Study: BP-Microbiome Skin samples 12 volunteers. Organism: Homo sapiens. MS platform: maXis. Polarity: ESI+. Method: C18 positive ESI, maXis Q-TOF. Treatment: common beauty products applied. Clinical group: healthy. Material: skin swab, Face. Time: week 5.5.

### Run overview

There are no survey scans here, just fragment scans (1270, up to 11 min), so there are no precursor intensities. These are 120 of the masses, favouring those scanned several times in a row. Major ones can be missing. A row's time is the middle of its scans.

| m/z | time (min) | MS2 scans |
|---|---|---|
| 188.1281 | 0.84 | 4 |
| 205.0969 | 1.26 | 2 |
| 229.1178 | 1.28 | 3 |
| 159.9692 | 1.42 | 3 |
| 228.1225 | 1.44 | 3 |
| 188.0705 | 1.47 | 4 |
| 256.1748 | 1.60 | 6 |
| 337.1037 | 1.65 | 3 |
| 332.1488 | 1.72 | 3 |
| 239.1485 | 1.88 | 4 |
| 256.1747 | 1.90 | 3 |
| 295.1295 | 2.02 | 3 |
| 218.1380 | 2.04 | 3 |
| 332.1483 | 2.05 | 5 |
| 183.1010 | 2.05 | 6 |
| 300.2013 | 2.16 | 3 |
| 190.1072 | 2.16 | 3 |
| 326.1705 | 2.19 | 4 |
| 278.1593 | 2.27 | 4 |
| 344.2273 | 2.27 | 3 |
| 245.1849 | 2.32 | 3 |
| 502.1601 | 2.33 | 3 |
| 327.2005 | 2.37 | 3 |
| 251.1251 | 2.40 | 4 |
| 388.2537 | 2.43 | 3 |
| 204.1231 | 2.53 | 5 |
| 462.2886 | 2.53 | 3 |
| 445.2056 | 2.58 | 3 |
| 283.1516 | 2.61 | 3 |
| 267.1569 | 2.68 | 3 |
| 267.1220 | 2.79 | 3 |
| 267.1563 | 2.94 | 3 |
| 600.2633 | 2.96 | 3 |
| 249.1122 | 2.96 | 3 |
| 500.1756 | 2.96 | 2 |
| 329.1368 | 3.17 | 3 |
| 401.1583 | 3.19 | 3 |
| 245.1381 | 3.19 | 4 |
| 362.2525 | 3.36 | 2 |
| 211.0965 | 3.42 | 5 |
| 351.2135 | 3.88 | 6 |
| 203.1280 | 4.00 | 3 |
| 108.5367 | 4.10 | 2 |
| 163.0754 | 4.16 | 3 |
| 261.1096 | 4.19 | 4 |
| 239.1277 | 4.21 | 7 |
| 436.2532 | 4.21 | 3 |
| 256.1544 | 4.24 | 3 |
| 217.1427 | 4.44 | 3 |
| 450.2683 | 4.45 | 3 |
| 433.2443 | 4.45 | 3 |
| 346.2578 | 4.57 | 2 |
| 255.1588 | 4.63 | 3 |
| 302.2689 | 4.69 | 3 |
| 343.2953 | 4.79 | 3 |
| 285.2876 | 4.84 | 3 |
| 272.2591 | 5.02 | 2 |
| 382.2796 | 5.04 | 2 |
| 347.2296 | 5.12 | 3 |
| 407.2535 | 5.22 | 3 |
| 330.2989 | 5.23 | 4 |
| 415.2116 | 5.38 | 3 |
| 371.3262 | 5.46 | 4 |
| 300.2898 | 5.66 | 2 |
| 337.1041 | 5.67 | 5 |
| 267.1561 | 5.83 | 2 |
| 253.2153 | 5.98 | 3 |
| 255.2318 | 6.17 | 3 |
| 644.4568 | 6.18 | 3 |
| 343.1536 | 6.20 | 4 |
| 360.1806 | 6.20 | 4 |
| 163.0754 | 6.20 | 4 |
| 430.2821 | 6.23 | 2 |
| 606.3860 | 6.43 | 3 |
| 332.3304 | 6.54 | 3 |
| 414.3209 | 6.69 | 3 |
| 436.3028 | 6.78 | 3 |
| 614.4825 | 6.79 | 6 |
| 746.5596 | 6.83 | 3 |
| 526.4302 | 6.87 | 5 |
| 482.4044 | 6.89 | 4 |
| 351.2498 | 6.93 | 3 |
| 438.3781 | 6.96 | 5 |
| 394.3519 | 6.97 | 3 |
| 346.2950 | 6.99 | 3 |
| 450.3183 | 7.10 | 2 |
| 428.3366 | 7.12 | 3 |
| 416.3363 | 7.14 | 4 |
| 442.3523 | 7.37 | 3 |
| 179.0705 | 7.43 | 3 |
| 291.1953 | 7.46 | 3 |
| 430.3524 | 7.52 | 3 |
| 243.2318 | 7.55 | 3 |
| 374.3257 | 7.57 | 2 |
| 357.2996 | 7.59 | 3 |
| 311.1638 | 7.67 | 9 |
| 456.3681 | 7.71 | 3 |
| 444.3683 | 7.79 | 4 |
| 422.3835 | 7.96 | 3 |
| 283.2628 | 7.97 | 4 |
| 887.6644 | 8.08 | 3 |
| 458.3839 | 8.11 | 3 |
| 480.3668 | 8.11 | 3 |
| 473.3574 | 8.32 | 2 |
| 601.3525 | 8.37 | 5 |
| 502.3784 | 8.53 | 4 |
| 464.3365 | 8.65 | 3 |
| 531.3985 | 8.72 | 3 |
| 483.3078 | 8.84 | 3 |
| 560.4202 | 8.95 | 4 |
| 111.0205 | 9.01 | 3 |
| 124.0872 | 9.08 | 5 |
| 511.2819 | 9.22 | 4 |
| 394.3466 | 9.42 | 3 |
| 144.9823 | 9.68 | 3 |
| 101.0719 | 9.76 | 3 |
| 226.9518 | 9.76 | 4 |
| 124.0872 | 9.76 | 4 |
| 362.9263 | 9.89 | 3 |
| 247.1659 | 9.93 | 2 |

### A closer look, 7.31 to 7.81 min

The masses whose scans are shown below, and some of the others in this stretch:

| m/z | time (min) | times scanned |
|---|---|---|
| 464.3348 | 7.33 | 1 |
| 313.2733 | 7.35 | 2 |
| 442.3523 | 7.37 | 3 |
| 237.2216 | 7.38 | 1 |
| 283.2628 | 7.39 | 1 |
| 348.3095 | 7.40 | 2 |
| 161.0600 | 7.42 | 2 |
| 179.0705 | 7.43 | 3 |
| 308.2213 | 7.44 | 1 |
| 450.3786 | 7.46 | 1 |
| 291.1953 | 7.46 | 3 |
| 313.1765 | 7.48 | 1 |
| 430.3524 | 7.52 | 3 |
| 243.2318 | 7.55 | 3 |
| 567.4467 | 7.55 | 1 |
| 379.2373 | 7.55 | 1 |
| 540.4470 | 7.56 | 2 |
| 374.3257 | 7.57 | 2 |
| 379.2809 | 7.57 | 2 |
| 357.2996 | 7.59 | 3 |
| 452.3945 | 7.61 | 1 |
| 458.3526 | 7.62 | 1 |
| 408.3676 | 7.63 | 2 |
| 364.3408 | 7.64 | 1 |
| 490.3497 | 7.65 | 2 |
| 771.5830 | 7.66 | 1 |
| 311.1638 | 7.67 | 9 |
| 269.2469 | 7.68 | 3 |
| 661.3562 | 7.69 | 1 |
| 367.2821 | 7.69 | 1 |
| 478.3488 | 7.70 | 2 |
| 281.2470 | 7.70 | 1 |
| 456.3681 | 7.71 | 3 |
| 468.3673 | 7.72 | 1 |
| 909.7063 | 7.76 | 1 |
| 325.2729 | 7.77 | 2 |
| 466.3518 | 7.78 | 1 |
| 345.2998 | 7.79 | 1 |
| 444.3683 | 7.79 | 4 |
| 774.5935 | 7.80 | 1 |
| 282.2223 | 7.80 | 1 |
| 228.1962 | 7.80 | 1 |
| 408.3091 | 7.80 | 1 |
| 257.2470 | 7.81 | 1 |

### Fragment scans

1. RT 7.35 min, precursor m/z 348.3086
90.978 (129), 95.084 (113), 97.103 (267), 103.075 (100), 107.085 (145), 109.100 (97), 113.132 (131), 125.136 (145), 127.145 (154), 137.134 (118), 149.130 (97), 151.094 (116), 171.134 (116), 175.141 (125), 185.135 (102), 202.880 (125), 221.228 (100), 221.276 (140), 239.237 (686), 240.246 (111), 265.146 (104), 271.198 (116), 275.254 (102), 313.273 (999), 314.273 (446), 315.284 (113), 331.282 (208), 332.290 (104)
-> Best ion formula, uncertain: C19H42NO4+. Confidence 0.66.
Peak formulas, by exact mass:
- 331.282 C19H39O4+ loss of NH3
- 313.273 C19H37O3+ loss of H2O + NH3
- 239.237 C16H31O+
- 113.132 C8H17+
- 109.100 C8H13+
- 107.085 C8H11+
- 103.075 C5H11O2+
- 95.084 C7H11+

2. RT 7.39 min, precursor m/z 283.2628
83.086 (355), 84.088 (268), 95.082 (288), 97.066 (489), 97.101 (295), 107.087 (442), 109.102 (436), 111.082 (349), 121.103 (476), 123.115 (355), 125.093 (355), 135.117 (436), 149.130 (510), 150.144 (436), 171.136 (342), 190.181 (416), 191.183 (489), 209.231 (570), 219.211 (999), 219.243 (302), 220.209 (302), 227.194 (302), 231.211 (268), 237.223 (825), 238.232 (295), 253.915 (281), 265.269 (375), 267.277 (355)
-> Small ions: 111.082 C7H11O+, 109.102 C8H13+, 97.101 C7H13+, 97.066 C6H9O+, 83.086 C6H11+.

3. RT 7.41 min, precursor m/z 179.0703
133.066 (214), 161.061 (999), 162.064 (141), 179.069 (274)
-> Composition C10H11O3+; not identified further. May be an in-source fragment. Confidence 1.00.
Peak formulas, by exact mass:
- 179.069 C10H11O3+ (precursor)
- 161.061 C10H9O2+ loss of H2O
- 133.066 C9H9O+ loss of CH2O2

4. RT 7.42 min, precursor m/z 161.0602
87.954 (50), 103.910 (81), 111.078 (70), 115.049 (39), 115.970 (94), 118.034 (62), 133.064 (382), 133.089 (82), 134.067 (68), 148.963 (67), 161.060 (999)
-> Best ion formula, uncertain: C10H9O2+. May be an in-source fragment.

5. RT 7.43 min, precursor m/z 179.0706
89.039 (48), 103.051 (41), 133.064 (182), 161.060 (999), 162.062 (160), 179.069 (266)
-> [M+H]+ of C10H10O3; a weak lead is 4-Methoxycinnamic acid, COc1ccc(C=CC(=O)O)cc1 or something close to it. This scan alone may not settle the call. Confidence 0.57.
Chance of each structure for C10H10O3 [M+H]+:
- 4-Methoxycinnamic acid, COc1ccc(C=CC(=O)O)cc1: 32%
- other: 68%
Peak formulas, by exact mass:
- 179.069 C10H11O3+ (precursor)
- 161.060 C10H9O2+ loss of H2O
- 133.064 C9H9O+ loss of CH2O2
- 89.039 C7H5+ loss of C3H6O3

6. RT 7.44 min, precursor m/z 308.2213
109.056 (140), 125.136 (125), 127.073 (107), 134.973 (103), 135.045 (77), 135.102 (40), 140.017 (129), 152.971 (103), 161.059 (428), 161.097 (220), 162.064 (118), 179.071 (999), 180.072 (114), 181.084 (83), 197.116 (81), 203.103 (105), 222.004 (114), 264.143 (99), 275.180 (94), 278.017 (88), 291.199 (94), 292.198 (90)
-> [M+NH4]+ of C18H26O3; best candidate, uncertain: Octinoxate, CCCCC(CC)COC(=O)C=Cc1ccc(OC)cc1. This ion alone may not settle the call. Confidence 0.56.
Peak formulas, by exact mass:
- 197.116 C11H17O3+
- 179.071 C10H11O3+
- 161.097 C11H13O+
- 161.059 C10H9O2+
- 135.102 C6H15O3+
- 135.045 C8H7O2+

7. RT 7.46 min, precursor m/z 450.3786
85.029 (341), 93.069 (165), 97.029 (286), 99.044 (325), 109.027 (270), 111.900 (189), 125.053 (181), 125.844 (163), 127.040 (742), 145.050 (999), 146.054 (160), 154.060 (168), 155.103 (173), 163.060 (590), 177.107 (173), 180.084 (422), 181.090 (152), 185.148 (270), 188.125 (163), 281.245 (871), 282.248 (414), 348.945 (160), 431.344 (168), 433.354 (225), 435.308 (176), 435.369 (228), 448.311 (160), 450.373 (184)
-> Best ion formula, uncertain: C24H52NO6+.

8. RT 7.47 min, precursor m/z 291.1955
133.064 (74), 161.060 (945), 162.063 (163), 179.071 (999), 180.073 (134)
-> Comes out with scan 6, and the two masses fit one molecule, C18H26O3, as [M+NH4]+ there and [M+H]+ here. Best structure, with high confidence: Octinoxate, CCCCC(CC)COC(=O)C=Cc1ccc(OC)cc1 (C18H26O3, [M+H]+). Confidence 0.99. Class: Cinnamic acids and derivatives.
Chance of each structure for C18H26O3 [M+H]+:
- Octinoxate, CCCCC(CC)COC(=O)C=Cc1ccc(OC)cc1: 99%
- other: 1%
Peak formulas, by exact mass:
- 179.071 C10H11O3+
- 161.060 C10H9O2+
- 133.064 C9H9O+

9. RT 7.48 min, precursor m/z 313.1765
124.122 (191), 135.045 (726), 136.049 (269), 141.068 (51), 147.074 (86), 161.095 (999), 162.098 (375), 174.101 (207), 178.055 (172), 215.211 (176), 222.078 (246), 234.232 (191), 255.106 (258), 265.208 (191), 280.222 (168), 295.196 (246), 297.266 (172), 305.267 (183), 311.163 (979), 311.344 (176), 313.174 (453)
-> Elutes with scan 8, and the two masses fit one molecule, C18H26O3, as [M+H]+ there and [M+Na]+ here. So this ion is probably C18H26NaO3+.

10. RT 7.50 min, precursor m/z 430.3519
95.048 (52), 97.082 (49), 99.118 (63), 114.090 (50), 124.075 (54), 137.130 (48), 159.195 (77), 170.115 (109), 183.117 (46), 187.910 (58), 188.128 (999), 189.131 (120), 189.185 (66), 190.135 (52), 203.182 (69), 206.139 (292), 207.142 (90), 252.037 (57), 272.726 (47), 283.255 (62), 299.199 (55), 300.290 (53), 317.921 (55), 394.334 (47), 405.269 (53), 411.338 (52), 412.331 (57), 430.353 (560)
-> Ion C24H48NO5+, likely [M+H]+ of C24H47NO5; structure open. Confidence 0.91. Class: Fatty Acyls. This scan alone may not settle the call.
Peak formulas, by exact mass:
- 430.353 C24H48NO5+ (precursor)
- 394.334 C24H44NO3+ loss of 2 H2O
- 300.290 C18H38NO2+
- 206.139 C9H20NO4+
- 189.185 C11H25O2+
- 188.128 C9H18NO3+
- 183.117 C14H15+
- 124.075 C7H10NO+
- 99.118 C7H15+

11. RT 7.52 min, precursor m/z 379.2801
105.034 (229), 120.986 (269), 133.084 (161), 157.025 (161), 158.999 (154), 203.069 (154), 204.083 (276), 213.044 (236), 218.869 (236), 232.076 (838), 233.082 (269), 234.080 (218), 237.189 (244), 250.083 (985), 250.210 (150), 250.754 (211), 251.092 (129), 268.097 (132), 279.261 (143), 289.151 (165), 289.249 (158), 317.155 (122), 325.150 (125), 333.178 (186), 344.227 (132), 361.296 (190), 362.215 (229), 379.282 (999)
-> Best ion formula, uncertain: C21H40NaO4+. This ion alone may not settle the call. Some main peaks are unassigned, so the spectrum may be mixed.

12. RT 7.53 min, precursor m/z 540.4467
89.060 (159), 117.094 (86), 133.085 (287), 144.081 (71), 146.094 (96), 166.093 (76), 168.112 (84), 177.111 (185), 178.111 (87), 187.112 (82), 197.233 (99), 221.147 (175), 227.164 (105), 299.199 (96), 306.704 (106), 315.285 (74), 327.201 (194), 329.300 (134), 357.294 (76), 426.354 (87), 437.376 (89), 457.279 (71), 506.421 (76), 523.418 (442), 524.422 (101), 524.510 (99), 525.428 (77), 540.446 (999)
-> Best ion formula, uncertain: C28H62NO8+.

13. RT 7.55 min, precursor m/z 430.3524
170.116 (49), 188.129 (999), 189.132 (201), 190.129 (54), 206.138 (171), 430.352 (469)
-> Ion C24H48NO5+, likely [M+H]+ of C24H47NO5; structure open. Confidence 0.92. Class: Fatty Acyls.
Peak formulas, by exact mass:
- 430.352 C24H48NO5+ (precursor)
- 206.138 C9H20NO4+
- 188.129 C9H18NO3+
- 170.116 C9H16NO2+

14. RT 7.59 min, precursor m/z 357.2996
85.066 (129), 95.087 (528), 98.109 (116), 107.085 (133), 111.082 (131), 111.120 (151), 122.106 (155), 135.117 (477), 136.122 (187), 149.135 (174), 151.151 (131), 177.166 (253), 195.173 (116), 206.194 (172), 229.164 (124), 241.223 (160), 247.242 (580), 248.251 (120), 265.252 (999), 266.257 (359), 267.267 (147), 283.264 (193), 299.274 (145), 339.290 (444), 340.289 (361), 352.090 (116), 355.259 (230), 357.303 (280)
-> Composition C21H41O4+; not identified further. Confidence 1.00.
Peak formulas, by exact mass:
- 357.303 C21H41O4+ (precursor)
- 339.290 C21H39O3+ loss of H2O
- 283.264 C18H35O2+ loss of C3H6O2
- 267.267 C18H35O+ loss of C3H6O3
- 265.252 C18H33O+ loss of C3H8O3
- 247.242 C18H31+
- 195.173 C13H23O+
- 135.117 C10H15+
- 111.082 C7H11O+
- 107.085 C8H11+
- 95.087 C7H11+
- 85.066 C5H9O+

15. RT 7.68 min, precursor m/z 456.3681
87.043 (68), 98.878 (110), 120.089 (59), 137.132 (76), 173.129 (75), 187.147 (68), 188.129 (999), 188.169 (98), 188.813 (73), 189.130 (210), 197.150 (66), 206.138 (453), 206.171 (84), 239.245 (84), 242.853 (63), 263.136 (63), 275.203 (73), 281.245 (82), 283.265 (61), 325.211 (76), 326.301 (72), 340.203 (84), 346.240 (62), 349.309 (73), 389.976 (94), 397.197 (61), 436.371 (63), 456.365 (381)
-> Best ion formula, uncertain: C26H50NO5+. Confidence 0.54.
Peak formulas, by exact mass:
- 456.365 C26H50NO5+ (precursor)
- 349.309 C23H41O2+
- 283.265 C18H35O2+
- 281.245 C18H33O2+
- 206.138 C9H20NO4+
- 188.129 C9H18NO3+
- 187.147 C14H19+
- 137.132 C10H17+
- 87.043 C4H7O2+

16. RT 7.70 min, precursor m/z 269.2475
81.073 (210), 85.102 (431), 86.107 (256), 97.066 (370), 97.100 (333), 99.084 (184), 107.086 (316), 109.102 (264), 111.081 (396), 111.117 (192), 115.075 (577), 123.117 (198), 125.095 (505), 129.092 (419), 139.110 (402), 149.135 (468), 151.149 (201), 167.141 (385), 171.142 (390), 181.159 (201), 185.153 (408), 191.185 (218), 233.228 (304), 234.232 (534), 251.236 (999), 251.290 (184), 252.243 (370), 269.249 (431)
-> Composition C17H33O2+; not identified further. Confidence 0.98.
Peak formulas, by exact mass:
- 269.249 C17H33O2+ (precursor)
- 251.236 C17H31O+ loss of H2O
- 233.228 C17H29+ loss of 2 H2O
- 185.153 C11H21O2+ loss of C6H12
- 181.159 C12H21O+ loss of C5H12O
- 151.149 C11H19+
- 129.092 C7H13O2+
- 125.095 C8H13O+
- 123.117 C9H15+
- 115.075 C6H11O2+
- 111.117 C8H15+
- 111.081 C7H11O+
- 109.102 C8H13+
- 107.086 C8H11+
- 97.100 C7H13+
- 85.102 C6H13+

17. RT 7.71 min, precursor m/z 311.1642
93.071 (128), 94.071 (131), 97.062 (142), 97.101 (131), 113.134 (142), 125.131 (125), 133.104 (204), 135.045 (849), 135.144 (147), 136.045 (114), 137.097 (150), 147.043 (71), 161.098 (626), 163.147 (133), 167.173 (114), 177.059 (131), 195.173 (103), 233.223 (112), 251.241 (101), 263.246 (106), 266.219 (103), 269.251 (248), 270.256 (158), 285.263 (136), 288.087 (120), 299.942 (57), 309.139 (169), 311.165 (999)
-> [M+H]+ of C20H22O3; best candidate, uncertain: Avobenzone, COc1ccc(C(=O)CC(=O)c2ccc(C(C)(C)C)cc2)cc1.

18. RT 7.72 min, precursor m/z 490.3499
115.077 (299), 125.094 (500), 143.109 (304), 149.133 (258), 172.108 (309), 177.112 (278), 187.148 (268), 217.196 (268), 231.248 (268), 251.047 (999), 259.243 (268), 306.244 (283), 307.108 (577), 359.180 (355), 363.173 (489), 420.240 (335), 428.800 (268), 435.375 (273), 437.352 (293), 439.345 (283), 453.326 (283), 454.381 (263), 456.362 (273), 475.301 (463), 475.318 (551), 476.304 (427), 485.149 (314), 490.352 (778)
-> Losses from the precursor: H2S to 456.362. Small ions: 149.133 C11H17+.

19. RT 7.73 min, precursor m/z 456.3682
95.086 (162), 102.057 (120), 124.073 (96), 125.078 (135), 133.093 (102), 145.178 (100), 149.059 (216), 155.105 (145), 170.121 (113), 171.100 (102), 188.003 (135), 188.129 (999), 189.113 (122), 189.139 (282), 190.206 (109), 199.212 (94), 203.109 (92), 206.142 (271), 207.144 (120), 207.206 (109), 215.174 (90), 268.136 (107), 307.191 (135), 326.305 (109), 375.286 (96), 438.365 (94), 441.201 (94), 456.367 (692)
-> Best ion formula, uncertain: C26H50NO5+. Confidence 0.57.
Peak formulas, by exact mass:
- 456.367 C26H50NO5+ (precursor)
- 375.286 C24H39O3+
- 326.305 C20H40NO2+
- 189.113 C9H17O4+
- 188.129 C9H18NO3+
- 171.100 C9H15O3+
- 155.105 C9H15O2+
- 149.059 C9H9O2+
- 95.086 C7H11+

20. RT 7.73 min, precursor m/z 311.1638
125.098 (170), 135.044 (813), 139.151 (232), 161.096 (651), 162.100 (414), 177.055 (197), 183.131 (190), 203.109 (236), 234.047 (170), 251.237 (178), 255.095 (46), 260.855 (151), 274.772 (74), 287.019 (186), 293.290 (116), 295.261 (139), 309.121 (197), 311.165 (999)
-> [M+H]+ of C20H22O3; a weak lead is Avobenzone, COc1ccc(C(=O)CC(=O)c2ccc(C(C)(C)C)cc2)cc1 or something close to it.

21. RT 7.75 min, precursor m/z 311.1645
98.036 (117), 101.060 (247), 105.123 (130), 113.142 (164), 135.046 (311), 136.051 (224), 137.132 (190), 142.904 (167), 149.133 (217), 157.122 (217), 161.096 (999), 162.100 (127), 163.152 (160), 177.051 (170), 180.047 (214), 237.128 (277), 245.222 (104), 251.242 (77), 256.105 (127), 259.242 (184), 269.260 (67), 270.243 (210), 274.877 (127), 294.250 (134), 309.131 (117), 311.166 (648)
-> [M+H]+ of C20H22O3; best candidate, uncertain: Avobenzone, COc1ccc(C(=O)CC(=O)c2ccc(C(C)(C)C)cc2)cc1. Confidence 0.62.
Chance of each structure for C20H22O3 [M+H]+:
- Avobenzone, COc1ccc(C(=O)CC(=O)c2ccc(C(C)(C)C)cc2)cc1: 62%
- COc1ccc(C(O)=CC(=O)c2ccc(C(C)(C)C)cc2)cc1: 4%
- other: 34%
Peak formulas, by exact mass:
- 311.166 C20H23O3+ (precursor)
- 237.128 C17H17O+ loss of C3H6O2
- 161.096 C11H13O+
- 157.122 C9H17O2+
- 149.133 C11H17+
- 137.132 C10H17+
- 101.060 C5H9O2+

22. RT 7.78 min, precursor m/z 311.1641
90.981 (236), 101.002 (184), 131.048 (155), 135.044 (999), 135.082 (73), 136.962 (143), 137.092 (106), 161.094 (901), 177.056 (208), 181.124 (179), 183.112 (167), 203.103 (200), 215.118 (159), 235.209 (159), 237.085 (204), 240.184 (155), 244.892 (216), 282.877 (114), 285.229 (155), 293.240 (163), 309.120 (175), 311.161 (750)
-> [M+H]+ of C20H22O3; best candidate, uncertain: Avobenzone, COc1ccc(C(=O)CC(=O)c2ccc(C(C)(C)C)cc2)cc1. Some main peaks are unassigned, so the spectrum may be mixed.

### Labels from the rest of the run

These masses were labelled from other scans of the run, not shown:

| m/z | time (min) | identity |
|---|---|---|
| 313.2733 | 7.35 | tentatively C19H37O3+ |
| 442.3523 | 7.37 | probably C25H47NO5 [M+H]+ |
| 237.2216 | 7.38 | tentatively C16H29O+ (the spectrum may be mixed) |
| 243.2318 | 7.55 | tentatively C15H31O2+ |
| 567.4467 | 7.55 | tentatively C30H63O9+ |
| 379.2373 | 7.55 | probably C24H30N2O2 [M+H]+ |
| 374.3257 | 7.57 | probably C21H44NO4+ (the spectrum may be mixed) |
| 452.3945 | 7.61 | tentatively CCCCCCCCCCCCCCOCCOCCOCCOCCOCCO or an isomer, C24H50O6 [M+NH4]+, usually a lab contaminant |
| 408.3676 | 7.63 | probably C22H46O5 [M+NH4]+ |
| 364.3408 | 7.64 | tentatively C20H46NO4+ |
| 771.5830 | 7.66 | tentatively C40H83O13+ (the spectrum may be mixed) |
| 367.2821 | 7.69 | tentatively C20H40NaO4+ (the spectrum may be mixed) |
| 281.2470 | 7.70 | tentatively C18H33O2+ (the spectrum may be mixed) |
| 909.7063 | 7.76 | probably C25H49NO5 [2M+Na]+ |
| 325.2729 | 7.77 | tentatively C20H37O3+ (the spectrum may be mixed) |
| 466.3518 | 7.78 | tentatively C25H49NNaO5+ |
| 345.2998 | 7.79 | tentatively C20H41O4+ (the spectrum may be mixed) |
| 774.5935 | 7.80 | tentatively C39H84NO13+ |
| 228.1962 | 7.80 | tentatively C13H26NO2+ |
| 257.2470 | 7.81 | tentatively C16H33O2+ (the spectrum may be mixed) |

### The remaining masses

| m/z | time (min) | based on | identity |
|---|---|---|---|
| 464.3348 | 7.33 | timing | probably [M+Na]+ of the molecule that gives 442.3523 (C25H47NO5) |
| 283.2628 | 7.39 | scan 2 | unlabelled |
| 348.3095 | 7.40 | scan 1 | tentatively C19H42NO4+ |
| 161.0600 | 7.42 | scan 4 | tentatively C10H9O2+ |
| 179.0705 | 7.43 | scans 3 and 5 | tentatively 4-Methoxycinnamic acid or an isomer, C10H10O3 [M+H]+ |
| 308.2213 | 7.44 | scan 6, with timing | probably [M+NH4]+ of the molecule that gives 291.1953 (Octinoxate), usually a lab contaminant |
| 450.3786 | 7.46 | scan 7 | tentatively C24H52NO6+ |
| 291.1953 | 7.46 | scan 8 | Octinoxate, C18H26O3 [M+H]+, usually a lab contaminant |
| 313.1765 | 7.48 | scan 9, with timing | probably [M+Na]+ of the molecule that gives 291.1953 (Octinoxate), usually a lab contaminant |
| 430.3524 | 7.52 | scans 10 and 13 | probably C24H47NO5 [M+H]+ |
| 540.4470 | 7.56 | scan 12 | tentatively C28H62NO8+ |
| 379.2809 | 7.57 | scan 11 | tentatively C21H40NaO4+ (the spectrum may be mixed) |
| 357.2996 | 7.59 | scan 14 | C21H41O4+ |
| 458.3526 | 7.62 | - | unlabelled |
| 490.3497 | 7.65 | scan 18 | unlabelled |
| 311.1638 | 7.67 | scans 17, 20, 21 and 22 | tentatively Avobenzone, C20H22O3 [M+H]+ |
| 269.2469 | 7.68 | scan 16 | C17H33O2+ |
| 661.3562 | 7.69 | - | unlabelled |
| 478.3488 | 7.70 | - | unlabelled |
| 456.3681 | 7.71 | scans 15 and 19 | tentatively C26H50NO5+ |
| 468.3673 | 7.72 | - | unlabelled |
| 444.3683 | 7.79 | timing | probably [M+H]+ of the molecule that gives 909.7063 (C25H49NO5) |
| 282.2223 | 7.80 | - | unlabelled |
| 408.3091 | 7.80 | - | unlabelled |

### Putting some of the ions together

- At 7.37 min, 2 masses probably come from one molecule, C25H47NO5: 442.3523 [M+H]+ and 464.3348 [M+Na]+.
- At 7.46 min, 3 masses probably come from one molecule, Octinoxate (C18H26O3), usually a lab contaminant: 291.1953 [M+H]+, 313.1765 [M+Na]+ and 308.2213 [M+NH4]+.
- At 7.76 min, 2 masses probably come from one molecule, C25H49NO5: 909.7063 [2M+Na]+ and 444.3683 [M+H]+.